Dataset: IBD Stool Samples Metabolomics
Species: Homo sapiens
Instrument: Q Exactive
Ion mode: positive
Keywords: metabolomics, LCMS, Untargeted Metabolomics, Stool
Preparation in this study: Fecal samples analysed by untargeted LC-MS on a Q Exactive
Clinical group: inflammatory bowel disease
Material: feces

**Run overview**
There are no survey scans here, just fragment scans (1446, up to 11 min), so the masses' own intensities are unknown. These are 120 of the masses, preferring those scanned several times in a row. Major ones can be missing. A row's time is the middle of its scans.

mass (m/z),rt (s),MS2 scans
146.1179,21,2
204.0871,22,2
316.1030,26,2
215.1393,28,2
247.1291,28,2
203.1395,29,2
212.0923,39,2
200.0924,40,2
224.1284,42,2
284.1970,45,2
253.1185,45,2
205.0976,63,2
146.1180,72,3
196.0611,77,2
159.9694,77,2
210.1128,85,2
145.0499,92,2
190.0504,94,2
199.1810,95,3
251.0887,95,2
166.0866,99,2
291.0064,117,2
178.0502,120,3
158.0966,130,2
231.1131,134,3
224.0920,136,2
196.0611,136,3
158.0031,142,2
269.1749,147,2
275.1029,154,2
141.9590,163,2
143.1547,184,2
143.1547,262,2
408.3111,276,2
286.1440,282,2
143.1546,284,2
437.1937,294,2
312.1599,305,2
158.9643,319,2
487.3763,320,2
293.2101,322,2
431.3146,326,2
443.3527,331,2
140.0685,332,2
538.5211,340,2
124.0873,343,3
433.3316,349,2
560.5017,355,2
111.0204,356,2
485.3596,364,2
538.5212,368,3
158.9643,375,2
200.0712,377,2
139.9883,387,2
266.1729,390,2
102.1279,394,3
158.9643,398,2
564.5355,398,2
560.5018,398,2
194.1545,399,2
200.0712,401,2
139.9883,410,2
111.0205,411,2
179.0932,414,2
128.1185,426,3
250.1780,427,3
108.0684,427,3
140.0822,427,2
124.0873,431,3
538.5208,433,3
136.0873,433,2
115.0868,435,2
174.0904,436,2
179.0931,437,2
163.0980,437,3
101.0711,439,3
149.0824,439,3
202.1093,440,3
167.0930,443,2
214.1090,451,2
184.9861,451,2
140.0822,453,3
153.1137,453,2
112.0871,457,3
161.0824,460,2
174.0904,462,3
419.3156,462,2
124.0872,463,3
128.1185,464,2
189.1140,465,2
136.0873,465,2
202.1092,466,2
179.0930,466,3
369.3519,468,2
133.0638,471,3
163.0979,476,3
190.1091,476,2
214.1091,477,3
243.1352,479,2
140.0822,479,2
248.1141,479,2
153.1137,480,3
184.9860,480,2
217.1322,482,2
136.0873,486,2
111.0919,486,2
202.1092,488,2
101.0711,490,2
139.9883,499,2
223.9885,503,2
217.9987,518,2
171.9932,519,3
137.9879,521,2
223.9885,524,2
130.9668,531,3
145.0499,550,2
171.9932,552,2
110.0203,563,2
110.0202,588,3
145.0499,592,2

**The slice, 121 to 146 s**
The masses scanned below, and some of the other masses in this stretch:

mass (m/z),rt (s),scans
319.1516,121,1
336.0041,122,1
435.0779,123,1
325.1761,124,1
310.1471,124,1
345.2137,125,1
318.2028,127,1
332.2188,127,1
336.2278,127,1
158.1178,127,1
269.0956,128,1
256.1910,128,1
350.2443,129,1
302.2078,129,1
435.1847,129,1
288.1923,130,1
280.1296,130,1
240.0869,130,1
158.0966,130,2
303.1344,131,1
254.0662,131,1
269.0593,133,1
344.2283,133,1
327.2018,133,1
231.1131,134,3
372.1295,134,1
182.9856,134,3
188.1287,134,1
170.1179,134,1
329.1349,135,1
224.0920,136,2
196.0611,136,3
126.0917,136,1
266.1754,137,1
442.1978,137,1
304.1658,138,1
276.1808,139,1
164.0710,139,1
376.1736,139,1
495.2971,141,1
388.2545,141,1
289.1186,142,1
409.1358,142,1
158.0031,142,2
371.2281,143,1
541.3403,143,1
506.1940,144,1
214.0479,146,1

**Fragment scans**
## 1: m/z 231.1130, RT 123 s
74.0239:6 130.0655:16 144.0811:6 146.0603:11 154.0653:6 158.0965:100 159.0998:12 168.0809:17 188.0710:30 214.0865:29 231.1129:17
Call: [M+H]+ of Tetrahydroharman-3-carboxylic acid (C13H14N2O2); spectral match. CC1NC(C(=O)O)Cc2c1[nH]c1ccccc21.
Peak assignments:
  74.0239 = C2H4NO2+
  130.0655 = C9H8N+ indolylmethyl (quinolinium)
  144.0811 = C10H10N+ (loss of C3H5NO2)
  146.0603 = C9H8NO+ (loss of C4H7NO)
  154.0653 = C11H8N+ (loss of C2H7NO2)
  158.0965 = C11H12N+ (loss of C2H3NO2)
  168.0809 = C12H10N+ (loss of CH5NO2)
  188.0710 = C11H10NO2+ (loss of C2H5N)
  214.0865 = C13H12NO2+ (loss of NH3)
  231.1129 = C13H15N2O2+ (precursor)

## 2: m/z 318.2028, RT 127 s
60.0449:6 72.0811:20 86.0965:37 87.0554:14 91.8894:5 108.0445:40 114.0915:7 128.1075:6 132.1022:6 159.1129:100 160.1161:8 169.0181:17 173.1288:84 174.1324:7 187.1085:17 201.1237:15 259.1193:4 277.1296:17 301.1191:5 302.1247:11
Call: C14H28N3O5+; most likely C14H27N3O5 as [M+H]+. No structure assigned. Likely class: Carboxylic acids and derivatives.
Ranked candidates for C14H27N3O5 [M+H]+:
  Ser-Val-Ile, CCC(C)C(NC(=O)C(NC(=O)C(N)CO)C(C)C)C(=O)O (20%)
  Ser-Val-Leu, CC(C)CC(NC(=O)C(NC(=O)C(N)CO)C(C)C)C(=O)O (15%)
  Ser-Leu-Val, CC(C)CC(NC(=O)C(N)CO)C(=O)NC(C(=O)O)C(C)C (7%)
  not listed (58%)
Peak assignments:
  60.0449 = C2H6NO+
  72.0811 = C4H10N+
  86.0965 = C5H12N+
  87.0554 = C3H7N2O+
  108.0445 = C6H6NO+
  114.0915 = C6H12NO+
  128.1075 = C7H14NO+
  132.1022 = C6H14NO2+
  159.1129 = C7H15N2O2+
  173.1288 = C8H17N2O2+
  187.1085 = C8H15N2O3+
  201.1237 = C9H17N2O3+

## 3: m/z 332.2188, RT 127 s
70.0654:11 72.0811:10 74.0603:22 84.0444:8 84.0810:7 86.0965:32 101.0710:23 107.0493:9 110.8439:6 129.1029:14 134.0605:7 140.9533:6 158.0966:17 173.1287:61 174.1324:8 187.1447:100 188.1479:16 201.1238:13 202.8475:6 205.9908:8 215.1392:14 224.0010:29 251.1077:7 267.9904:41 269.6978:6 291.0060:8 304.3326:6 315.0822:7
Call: C15H30N3O5+; most likely C15H29N3O5 as [M+H]+. No structure assigned.
Ranked candidates for C15H29N3O5 [M+H]+:
  Thr-Val-Ile, CCC(C)C(NC(=O)C(NC(=O)C(N)C(C)O)C(C)C)C(=O)O (7%)
  Leu-Thr-Val, CC(C)CC(N)C(=O)NC(C(=O)NC(C(=O)O)C(C)C)C(C)O (5%)
  Thr-Val-Leu, CC(C)CC(NC(=O)C(NC(=O)C(N)C(C)O)C(C)C)C(=O)O (4%)
  not listed (84%)
Peak assignments:
  70.0654 = C4H8N+
  72.0811 = C4H10N+
  74.0603 = C3H8NO+
  84.0444 = C4H6NO+
  84.0810 = C5H10N+
  86.0965 = C5H12N+
  101.0710 = C4H9N2O+
  107.0493 = C7H7O+
  129.1029 = C6H13N2O+
  134.0605 = C8H8NO+
  158.0966 = C11H12N+
  173.1287 = C8H17N2O2+
  187.1447 = C9H19N2O2+
  201.1238 = C9H17N2O3+
  215.1392 = C10H19N2O3+

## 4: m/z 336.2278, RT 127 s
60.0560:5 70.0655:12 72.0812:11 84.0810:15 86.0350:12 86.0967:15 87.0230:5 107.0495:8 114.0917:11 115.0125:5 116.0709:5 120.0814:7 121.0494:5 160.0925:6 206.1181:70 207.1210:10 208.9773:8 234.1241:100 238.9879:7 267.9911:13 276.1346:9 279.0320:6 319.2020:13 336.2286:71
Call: C18H30N3O3+; most likely C18H29N3O3 as [M+H]+. No structure assigned.
Ranked candidates for C18H29N3O3 [M+H]+:
  CC(=O)NCCCCNCCCNC(=O)CCc1ccc(O)cc1 (in silico) (20%)
  not listed (80%)
Peak assignments:
  70.0655 = C4H8N+
  72.0812 = C4H10N+
  84.0810 = C5H10N+
  86.0967 = C5H12N+
  107.0495 = C7H7O+
  114.0917 = C6H12NO+
  116.0709 = C5H10NO2+
  120.0814 = C8H10N+
  206.1181 = C12H16NO2+
  234.1241 = C12H16N3O2+
  319.2020 = C18H27N2O3+ (loss of NH3)
  336.2286 = C18H30N3O3+ (precursor)

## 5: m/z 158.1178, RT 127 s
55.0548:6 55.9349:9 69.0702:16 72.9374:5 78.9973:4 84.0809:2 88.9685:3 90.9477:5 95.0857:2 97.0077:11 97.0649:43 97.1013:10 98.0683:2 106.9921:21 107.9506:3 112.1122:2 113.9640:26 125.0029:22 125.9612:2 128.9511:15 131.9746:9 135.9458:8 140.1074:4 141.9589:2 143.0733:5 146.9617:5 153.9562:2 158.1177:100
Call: C8H16NO2+; most likely C8H15NO2 as [M+H]+. No structure assigned.

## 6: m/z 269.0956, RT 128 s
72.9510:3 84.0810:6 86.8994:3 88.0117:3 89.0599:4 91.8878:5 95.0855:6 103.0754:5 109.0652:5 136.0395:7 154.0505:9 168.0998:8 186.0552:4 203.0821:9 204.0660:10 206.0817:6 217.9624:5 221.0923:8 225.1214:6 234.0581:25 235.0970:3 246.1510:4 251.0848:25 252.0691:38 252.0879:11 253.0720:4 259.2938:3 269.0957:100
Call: Level 4: C12H16N2O3S | [M+H]+.
Peak assignments:
  84.0810 = C5H10N+
  95.0855 = C7H11+
  103.0754 = C5H11O2+
  109.0652 = C7H9O+
  136.0395 = C7H6NO2+
  154.0505 = C7H8NO3+
  186.0552 = C11H8NO2+
  203.0821 = C11H11N2O2+
  204.0660 = C11H10NO3+
  206.0817 = C11H12NO3+ (loss of CH5NS)
  221.0923 = C11H13N2O3+ (loss of CH4S)
  234.0581 = C12H12NO2S+ (loss of H2O + NH3)
  251.0848 = C12H15N2O2S+ (loss of H2O)
  252.0691 = C12H14NO3S+ (loss of NH3)
  269.0957 = C12H17N2O3S+ (precursor)

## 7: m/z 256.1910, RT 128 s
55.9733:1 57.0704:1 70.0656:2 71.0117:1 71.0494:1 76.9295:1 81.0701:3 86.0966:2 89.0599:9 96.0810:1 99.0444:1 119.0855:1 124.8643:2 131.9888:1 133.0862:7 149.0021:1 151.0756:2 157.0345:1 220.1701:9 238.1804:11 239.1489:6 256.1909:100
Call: The ion is C14H26NO3+.
Peak assignments:
  57.0704 = C4H9+
  70.0656 = C4H8N+
  71.0494 = C4H7O+
  81.0701 = C6H9+
  86.0966 = C5H12N+
  96.0810 = C6H10N+
  99.0444 = C5H7O2+
  119.0855 = C9H11+
  220.1701 = C14H22NO+ (loss of 2 H2O)
  238.1804 = C14H24NO2+ (loss of H2O)
  256.1909 = C14H26NO3+ (precursor)

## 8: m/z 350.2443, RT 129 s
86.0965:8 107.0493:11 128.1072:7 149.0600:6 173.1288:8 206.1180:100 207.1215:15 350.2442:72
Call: C19H32N3O3+; most likely C19H31N3O3 as [M+H]+. No structure assigned.
Ranked candidates for C19H31N3O3 [M+H]+:
  CCC(=O)NCCCCNCCCNC(=O)CCc1ccc(O)cc1 (in silico) (17%)
  not listed (83%)
Peak assignments:
  86.0965 = C5H12N+
  107.0493 = C7H7O+
  128.1072 = C7H14NO+
  149.0600 = C9H9O2+
  173.1288 = C8H17N2O2+
  206.1180 = C12H16NO2+
  350.2442 = C19H32N3O3+ (precursor)

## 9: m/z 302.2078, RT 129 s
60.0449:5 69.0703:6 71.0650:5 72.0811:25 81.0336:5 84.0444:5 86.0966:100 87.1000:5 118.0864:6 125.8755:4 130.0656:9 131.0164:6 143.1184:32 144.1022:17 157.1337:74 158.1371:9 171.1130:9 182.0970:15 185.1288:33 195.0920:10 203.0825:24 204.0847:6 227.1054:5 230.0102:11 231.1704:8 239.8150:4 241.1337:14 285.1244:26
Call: C14H28N3O4+; most likely C14H27N3O4 as [M+H]+. No structure assigned.
Peak assignments:
  60.0449 = C2H6NO+
  69.0703 = C5H9+
  72.0811 = C4H10N+
  81.0336 = C5H5O+
  84.0444 = C4H6NO+
  86.0966 = C5H12N+
  118.0864 = C5H12NO2+
  130.0656 = C9H8N+
  143.1184 = C7H15N2O+
  144.1022 = C7H14NO2+
  157.1337 = C8H17N2O+
  171.1130 = C8H15N2O2+
  185.1288 = C9H17N2O2+
  231.1704 = C11H23N2O3+ (loss of C3H5NO)

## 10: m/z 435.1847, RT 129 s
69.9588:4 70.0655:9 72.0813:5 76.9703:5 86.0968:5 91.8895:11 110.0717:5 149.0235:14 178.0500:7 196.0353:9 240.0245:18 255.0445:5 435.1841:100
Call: Fragments with one fitting formula: 110.0717 C5H8N3+, 86.0968 C5H12N+, 72.0813 C4H10N+, 70.0655 C4H8N+. Commonly read as 110.0717 (histidine immonium), 86.0968 (leucine or isoleucine immonium), 70.0655 (proline immonium), though other structures fit.

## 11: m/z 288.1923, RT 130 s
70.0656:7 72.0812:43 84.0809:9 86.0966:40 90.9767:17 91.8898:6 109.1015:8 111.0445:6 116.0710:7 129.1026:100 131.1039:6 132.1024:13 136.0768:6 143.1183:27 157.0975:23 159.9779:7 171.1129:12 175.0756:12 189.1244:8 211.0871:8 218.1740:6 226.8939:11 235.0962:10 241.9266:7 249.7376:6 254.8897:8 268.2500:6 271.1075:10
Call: C13H26N3O4+; most likely C13H25N3O4 as [M+H]+. No structure assigned. This scan alone may not settle the call.
Peak assignments:
  70.0656 = C4H8N+
  72.0812 = C4H10N+
  84.0809 = C5H10N+
  86.0966 = C5H12N+
  109.1015 = C8H13+
  111.0445 = C6H7O2+
  116.0710 = C5H10NO2+
  129.1026 = C6H13N2O+
  132.1024 = C6H14NO2+
  136.0768 = C8H10NO+
  143.1183 = C7H15N2O+
  157.0975 = C7H13N2O2+
  171.1129 = C8H15N2O2+
  189.1244 = C8H17N2O3+ (loss of C5H9NO)

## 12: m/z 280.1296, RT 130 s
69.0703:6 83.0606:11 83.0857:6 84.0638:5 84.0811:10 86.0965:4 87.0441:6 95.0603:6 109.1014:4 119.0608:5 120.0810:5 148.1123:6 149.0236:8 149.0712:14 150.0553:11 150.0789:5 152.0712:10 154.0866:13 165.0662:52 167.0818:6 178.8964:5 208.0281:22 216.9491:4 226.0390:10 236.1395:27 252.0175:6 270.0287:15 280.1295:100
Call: Neutral losses: CO2 to 236.1395. Fragments with one fitting formula: 167.0818 C8H11N2O2+, 154.0866 C8H12NO2+, 152.0712 C8H10NO2+, 148.1123 C10H14N+, 120.0810 C8H10N+, 119.0608 C7H7N2+, 109.1014 C8H13+, 95.0603 C5H7N2+, 87.0441 C4H7O2+, 86.0965 C5H12N+, 84.0811 C5H10N+, 83.0857 C6H11+, 83.0606 C4H7N2+, 69.0703 C5H9+. Commonly read as 84.0811 (lysine or pipecolate immonium), though other structures fit.

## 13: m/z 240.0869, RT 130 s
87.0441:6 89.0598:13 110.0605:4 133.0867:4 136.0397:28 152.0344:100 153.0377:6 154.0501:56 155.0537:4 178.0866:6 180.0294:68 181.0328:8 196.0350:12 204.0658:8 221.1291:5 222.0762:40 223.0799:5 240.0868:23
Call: C11H14NO5+; most likely C11H13NO5 as [M+H]+. No structure assigned.
Ranked candidates for C11H13NO5 [M+H]+:
  CC(O)CC(=O)Nc1ccc(O)c(C(=O)O)c1 (in silico) (8%)
  O=C(CCCO)Nc1ccc(O)c(C(=O)O)c1 (in silico) (7%)
  not listed (85%)
Peak assignments:
  87.0441 = C4H7O2+
  89.0598 = C4H9O2+
  110.0605 = C6H8NO+
  136.0397 = C7H6NO2+
  152.0344 = C7H6NO3+ (loss of C4H8O2)
  154.0501 = C7H8NO3+ (loss of C4H6O2)
  178.0866 = C10H12NO2+ (loss of CH2O3)
  180.0294 = C8H6NO4+ (loss of C3H8O)
  204.0658 = C11H10NO3+ (loss of 2 H2O)
  222.0762 = C11H12NO4+ (loss of H2O)
  240.0868 = C11H14NO5+ (precursor)

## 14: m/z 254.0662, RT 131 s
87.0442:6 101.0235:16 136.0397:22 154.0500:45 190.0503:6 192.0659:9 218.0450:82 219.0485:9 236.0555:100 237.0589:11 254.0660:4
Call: C11H12NO6+; most likely C11H11NO6 as [M+H]+. No structure assigned.
Ranked candidates for C11H11NO6 [M+H]+:
  5-(3-carboxypropanoylamino)-2-hydroxybenzoic acid, O=C(O)CCC(=O)Nc1ccc(O)c(C(=O)O)c1 (49%)
  4-(3-carboxypropanoylamino)-2-hydroxybenzoic acid, O=C(O)CCC(=O)Nc1ccc(C(=O)O)c(O)c1 (12%)
  not listed (39%)
Peak assignments:
  87.0442 = C4H7O2+
  101.0235 = C4H5O3+
  136.0397 = C7H6NO2+
  154.0500 = C7H8NO3+
  190.0503 = C10H8NO3+ (loss of CH2O2 + H2O)
  192.0659 = C10H10NO3+ (loss of CH2O3)
  218.0450 = C11H8NO4+ (loss of 2 H2O)
  236.0555 = C11H10NO5+ (loss of H2O)
  254.0660 = C11H12NO6+ (precursor)

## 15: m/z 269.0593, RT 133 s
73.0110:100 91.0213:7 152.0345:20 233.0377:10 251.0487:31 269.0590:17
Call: C11H13N2O4S+; most likely C11H12N2O4S as [M+H]+. No structure assigned.
Peak assignments:
  73.0110 = C3H5S+
  91.0213 = C3H7OS+
  152.0345 = C7H6NO3+
  233.0377 = C11H9N2O2S+ (loss of 2 H2O)
  251.0487 = C11H11N2O3S+ (loss of H2O)
  269.0590 = C11H13N2O4S+ (precursor)

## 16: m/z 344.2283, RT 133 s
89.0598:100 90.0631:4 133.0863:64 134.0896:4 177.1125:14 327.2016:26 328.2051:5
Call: heptaethylene glycol, OCCOCCOCCOCCOCCOCCOCCO; C14H30O8, [M+NH4]+. No standard was run.
Ranked candidates for C14H30O8 [M+NH4]+:
  heptaethylene glycol, OCCOCCOCCOCCOCCOCCOCCO (96%)
  not listed (4%)
Peak assignments:
  89.0598 = C4H9O2+ from *CCOCCO
  133.0863 = C6H13O3+ from *CCOCCOCCO
  177.1125 = C8H17O4+ from *CCOCCOCCOCCO
  327.2016 = C14H31O8+ (loss of NH3)

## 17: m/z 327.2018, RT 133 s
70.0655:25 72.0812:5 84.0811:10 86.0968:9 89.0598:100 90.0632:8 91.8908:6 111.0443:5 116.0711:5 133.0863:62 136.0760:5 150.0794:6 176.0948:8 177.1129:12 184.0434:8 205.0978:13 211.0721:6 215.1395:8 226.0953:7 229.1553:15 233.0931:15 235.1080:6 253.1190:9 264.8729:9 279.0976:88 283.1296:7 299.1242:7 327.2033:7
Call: Elutes with scan 16, and together they fit one molecule, C14H30O8, as [M+NH4]+ there and [M+H]+ here. Going by this scan only: Fragments with one fitting formula: 133.0863 C6H13O3+, 116.0711 C5H10NO2+, 89.0598 C4H9O2+, 86.0968 C5H12N+, 84.0811 C5H10N+, 70.0655 C4H8N+. Commonly read as 133.0863 (polyethylene glycol unit), 89.0598 (polyethylene glycol unit), 70.0655 (proline immonium), though other structures fit.

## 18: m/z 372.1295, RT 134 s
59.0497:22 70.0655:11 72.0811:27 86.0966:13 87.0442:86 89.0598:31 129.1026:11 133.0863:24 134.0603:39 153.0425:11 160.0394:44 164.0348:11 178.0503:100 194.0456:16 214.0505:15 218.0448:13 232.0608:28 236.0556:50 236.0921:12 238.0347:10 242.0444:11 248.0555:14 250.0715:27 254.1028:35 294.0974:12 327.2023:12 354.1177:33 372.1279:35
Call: C16H22NO9+; most likely C16H21NO9 as [M+H]+. No structure assigned.
Peak assignments:
  59.0497 = C3H7O+
  70.0655 = C4H8N+
  72.0811 = C4H10N+
  86.0966 = C5H12N+
  87.0442 = C4H7O2+
  89.0598 = C4H9O2+
  133.0863 = C6H13O3+
  134.0603 = C8H8NO+
  153.0425 = C7H7NO3+•
  160.0394 = C9H6NO2+
  164.0348 = C8H6NO3+
  178.0503 = C9H8NO3+
  194.0456 = C9H8NO4+
  236.0556 = C11H10NO5+
  236.0921 = C12H14NO4+
  238.0347 = C10H8NO6+
  242.0444 = C13H8NO4+
  250.0715 = C12H12NO5+
  254.1028 = C12H16NO5+
  294.0974 = C14H16NO6+ (loss of C2H6O3)
  372.1279 = C16H22NO9+ (precursor)

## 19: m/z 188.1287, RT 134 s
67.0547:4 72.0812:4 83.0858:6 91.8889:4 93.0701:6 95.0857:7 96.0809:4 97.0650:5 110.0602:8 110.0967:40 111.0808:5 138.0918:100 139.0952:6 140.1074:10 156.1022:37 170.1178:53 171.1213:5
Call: C9H18NO3+; most likely C9H17NO3 as [M+H]+. No structure assigned.
Peak assignments:
  67.0547 = C5H7+
  72.0812 = C4H10N+
  83.0858 = C6H11+
  93.0701 = C7H9+
  95.0857 = C7H11+ (loss of C2H7NO3)
  96.0809 = C6H10N+ (loss of C3H8O3)
  97.0650 = C6H9O+ (loss of C3H9NO2)
  110.0602 = C6H8NO+
  110.0967 = C7H12N+ (loss of C2H6O3)
  111.0808 = C7H11O+ (loss of C2H7NO2)
  138.0918 = C8H12NO+
  140.1074 = C8H14NO+ (loss of CH4O2)
  156.1022 = C8H14NO2+ (loss of CH4O)
  170.1178 = C9H16NO2+ (loss of H2O)

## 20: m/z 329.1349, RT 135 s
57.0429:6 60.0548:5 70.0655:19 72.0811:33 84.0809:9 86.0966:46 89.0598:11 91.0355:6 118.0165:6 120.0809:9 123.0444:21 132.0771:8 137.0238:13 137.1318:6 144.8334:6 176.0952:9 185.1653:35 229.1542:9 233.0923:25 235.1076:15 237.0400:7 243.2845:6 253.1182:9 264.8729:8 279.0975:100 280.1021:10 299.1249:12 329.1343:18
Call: C14H21N2O7+; most likely C14H20N2O7 as [M+H]+. No structure assigned.
Ranked candidates for C14H20N2O7 [M+H]+:
  COC1=C(NC(C(=O)O)C(C)O)C=C(CO)CC1=NCC(=O)O (in silico) (10%)
  CC=C(NC1=C(OC)C(=NCC(=O)O)CC(O)(CO)C1)C(=O)O (8%)
  not listed (82%)
Peak assignments:
  70.0655 = C4H8N+
  72.0811 = C4H10N+
  84.0809 = C5H10N+
  86.0966 = C5H12N+
  89.0598 = C4H9O2+
  120.0809 = C8H10N+
  123.0444 = C7H7O2+
  137.0238 = C7H5O3+
  137.1318 = C10H17+
  229.1542 = C11H21N2O3+ (loss of C3O4)
  233.0923 = C12H13N2O3+
  235.1076 = C12H15N2O3+ (loss of C2H6O4)
  237.0400 = C11H9O6+
  253.1182 = C12H17N2O4+ (loss of C2H4O3)
  279.0975 = C13H15N2O5+
  299.1249 = C13H19N2O6+ (loss of CH2O)
  329.1343 = C14H21N2O7+ (precursor)

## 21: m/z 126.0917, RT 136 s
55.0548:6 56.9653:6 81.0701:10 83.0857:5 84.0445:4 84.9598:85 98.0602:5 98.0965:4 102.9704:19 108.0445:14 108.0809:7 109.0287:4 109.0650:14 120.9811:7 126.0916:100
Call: The ion is C7H12NO+.

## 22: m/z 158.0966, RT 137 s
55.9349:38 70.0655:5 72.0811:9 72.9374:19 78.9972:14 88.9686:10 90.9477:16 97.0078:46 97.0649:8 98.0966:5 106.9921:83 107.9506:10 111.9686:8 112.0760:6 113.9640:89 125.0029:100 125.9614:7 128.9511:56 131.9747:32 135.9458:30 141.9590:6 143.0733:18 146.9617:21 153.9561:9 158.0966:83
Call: The ion is C11H12N+. This scan alone may not settle the call. Much of the strong signal is not assigned to this ion.

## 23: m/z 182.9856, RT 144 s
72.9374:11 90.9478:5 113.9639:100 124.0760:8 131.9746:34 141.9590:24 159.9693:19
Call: Likely inorganic or metal-containing ion.

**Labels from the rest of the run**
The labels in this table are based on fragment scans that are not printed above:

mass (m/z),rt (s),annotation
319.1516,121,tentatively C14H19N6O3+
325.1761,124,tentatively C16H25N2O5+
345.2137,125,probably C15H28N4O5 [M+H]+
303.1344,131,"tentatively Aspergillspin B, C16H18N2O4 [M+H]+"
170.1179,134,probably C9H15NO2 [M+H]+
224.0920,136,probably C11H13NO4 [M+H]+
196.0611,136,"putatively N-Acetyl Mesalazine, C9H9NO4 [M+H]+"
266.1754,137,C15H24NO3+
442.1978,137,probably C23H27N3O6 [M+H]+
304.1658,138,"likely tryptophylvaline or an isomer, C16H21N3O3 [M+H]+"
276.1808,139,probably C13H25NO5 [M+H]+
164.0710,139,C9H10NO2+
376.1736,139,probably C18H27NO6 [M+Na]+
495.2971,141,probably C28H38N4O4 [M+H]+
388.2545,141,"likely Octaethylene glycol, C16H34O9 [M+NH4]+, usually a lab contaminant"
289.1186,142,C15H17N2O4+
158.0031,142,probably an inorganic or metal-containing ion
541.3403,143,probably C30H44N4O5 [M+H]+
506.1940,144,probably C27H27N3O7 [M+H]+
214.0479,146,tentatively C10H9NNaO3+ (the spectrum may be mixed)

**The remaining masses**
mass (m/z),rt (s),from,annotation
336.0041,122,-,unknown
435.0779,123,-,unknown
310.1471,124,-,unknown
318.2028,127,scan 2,probably C14H27N3O5 [M+H]+
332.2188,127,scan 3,probably C15H29N3O5 [M+H]+
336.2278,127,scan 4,probably C18H29N3O3 [M+H]+
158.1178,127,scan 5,probably C8H15NO2 [M+H]+
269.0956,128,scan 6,probably C12H16N2O3S [M+H]+
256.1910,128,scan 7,C14H26NO3+
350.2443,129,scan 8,probably C19H31N3O3 [M+H]+
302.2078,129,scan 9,probably C14H27N3O4 [M+H]+
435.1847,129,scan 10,unknown
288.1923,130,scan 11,probably C13H25N3O4 [M+H]+
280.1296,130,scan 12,unknown
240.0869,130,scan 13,probably C11H13NO5 [M+H]+
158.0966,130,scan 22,probably C11H12N+ (the spectrum may be mixed)
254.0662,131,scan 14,probably C11H11NO6 [M+H]+
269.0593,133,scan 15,probably C11H12N2O4S [M+H]+
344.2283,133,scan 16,"heptaethylene glycol, C14H30O8 [M+NH4]+, usually a lab contaminant"
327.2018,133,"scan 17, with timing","probably [M+H]+ of the molecule that gives 344.2283 (heptaethylene glycol), usually a lab contaminant"
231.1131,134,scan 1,"putatively Tetrahydroharman-3-carboxylic acid, C13H14N2O2 [M+H]+"
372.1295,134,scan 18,probably C16H21NO9 [M+H]+
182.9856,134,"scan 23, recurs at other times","probably an inorganic or metal-containing ion (perhaps background, or a peak's tail)"
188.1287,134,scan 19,probably C9H17NO3 [M+H]+
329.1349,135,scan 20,probably C14H20N2O7 [M+H]+
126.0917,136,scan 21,probably C7H12NO+
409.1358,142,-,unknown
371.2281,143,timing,"probably [M+H]+ of the molecule that gives 388.2545 (likely Octaethylene glycol), usually a lab contaminant"

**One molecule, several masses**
- At 133 s, 2 masses probably come from one molecule, heptaethylene glycol (C14H30O8), usually a lab contaminant: 344.2283 [M+NH4]+ and 327.2018 [M+H]+.
- At 141 s, 2 masses probably come from one molecule, likely Octaethylene glycol (C16H34O9), usually a lab contaminant: 388.2545 [M+NH4]+ and 371.2281 [M+H]+.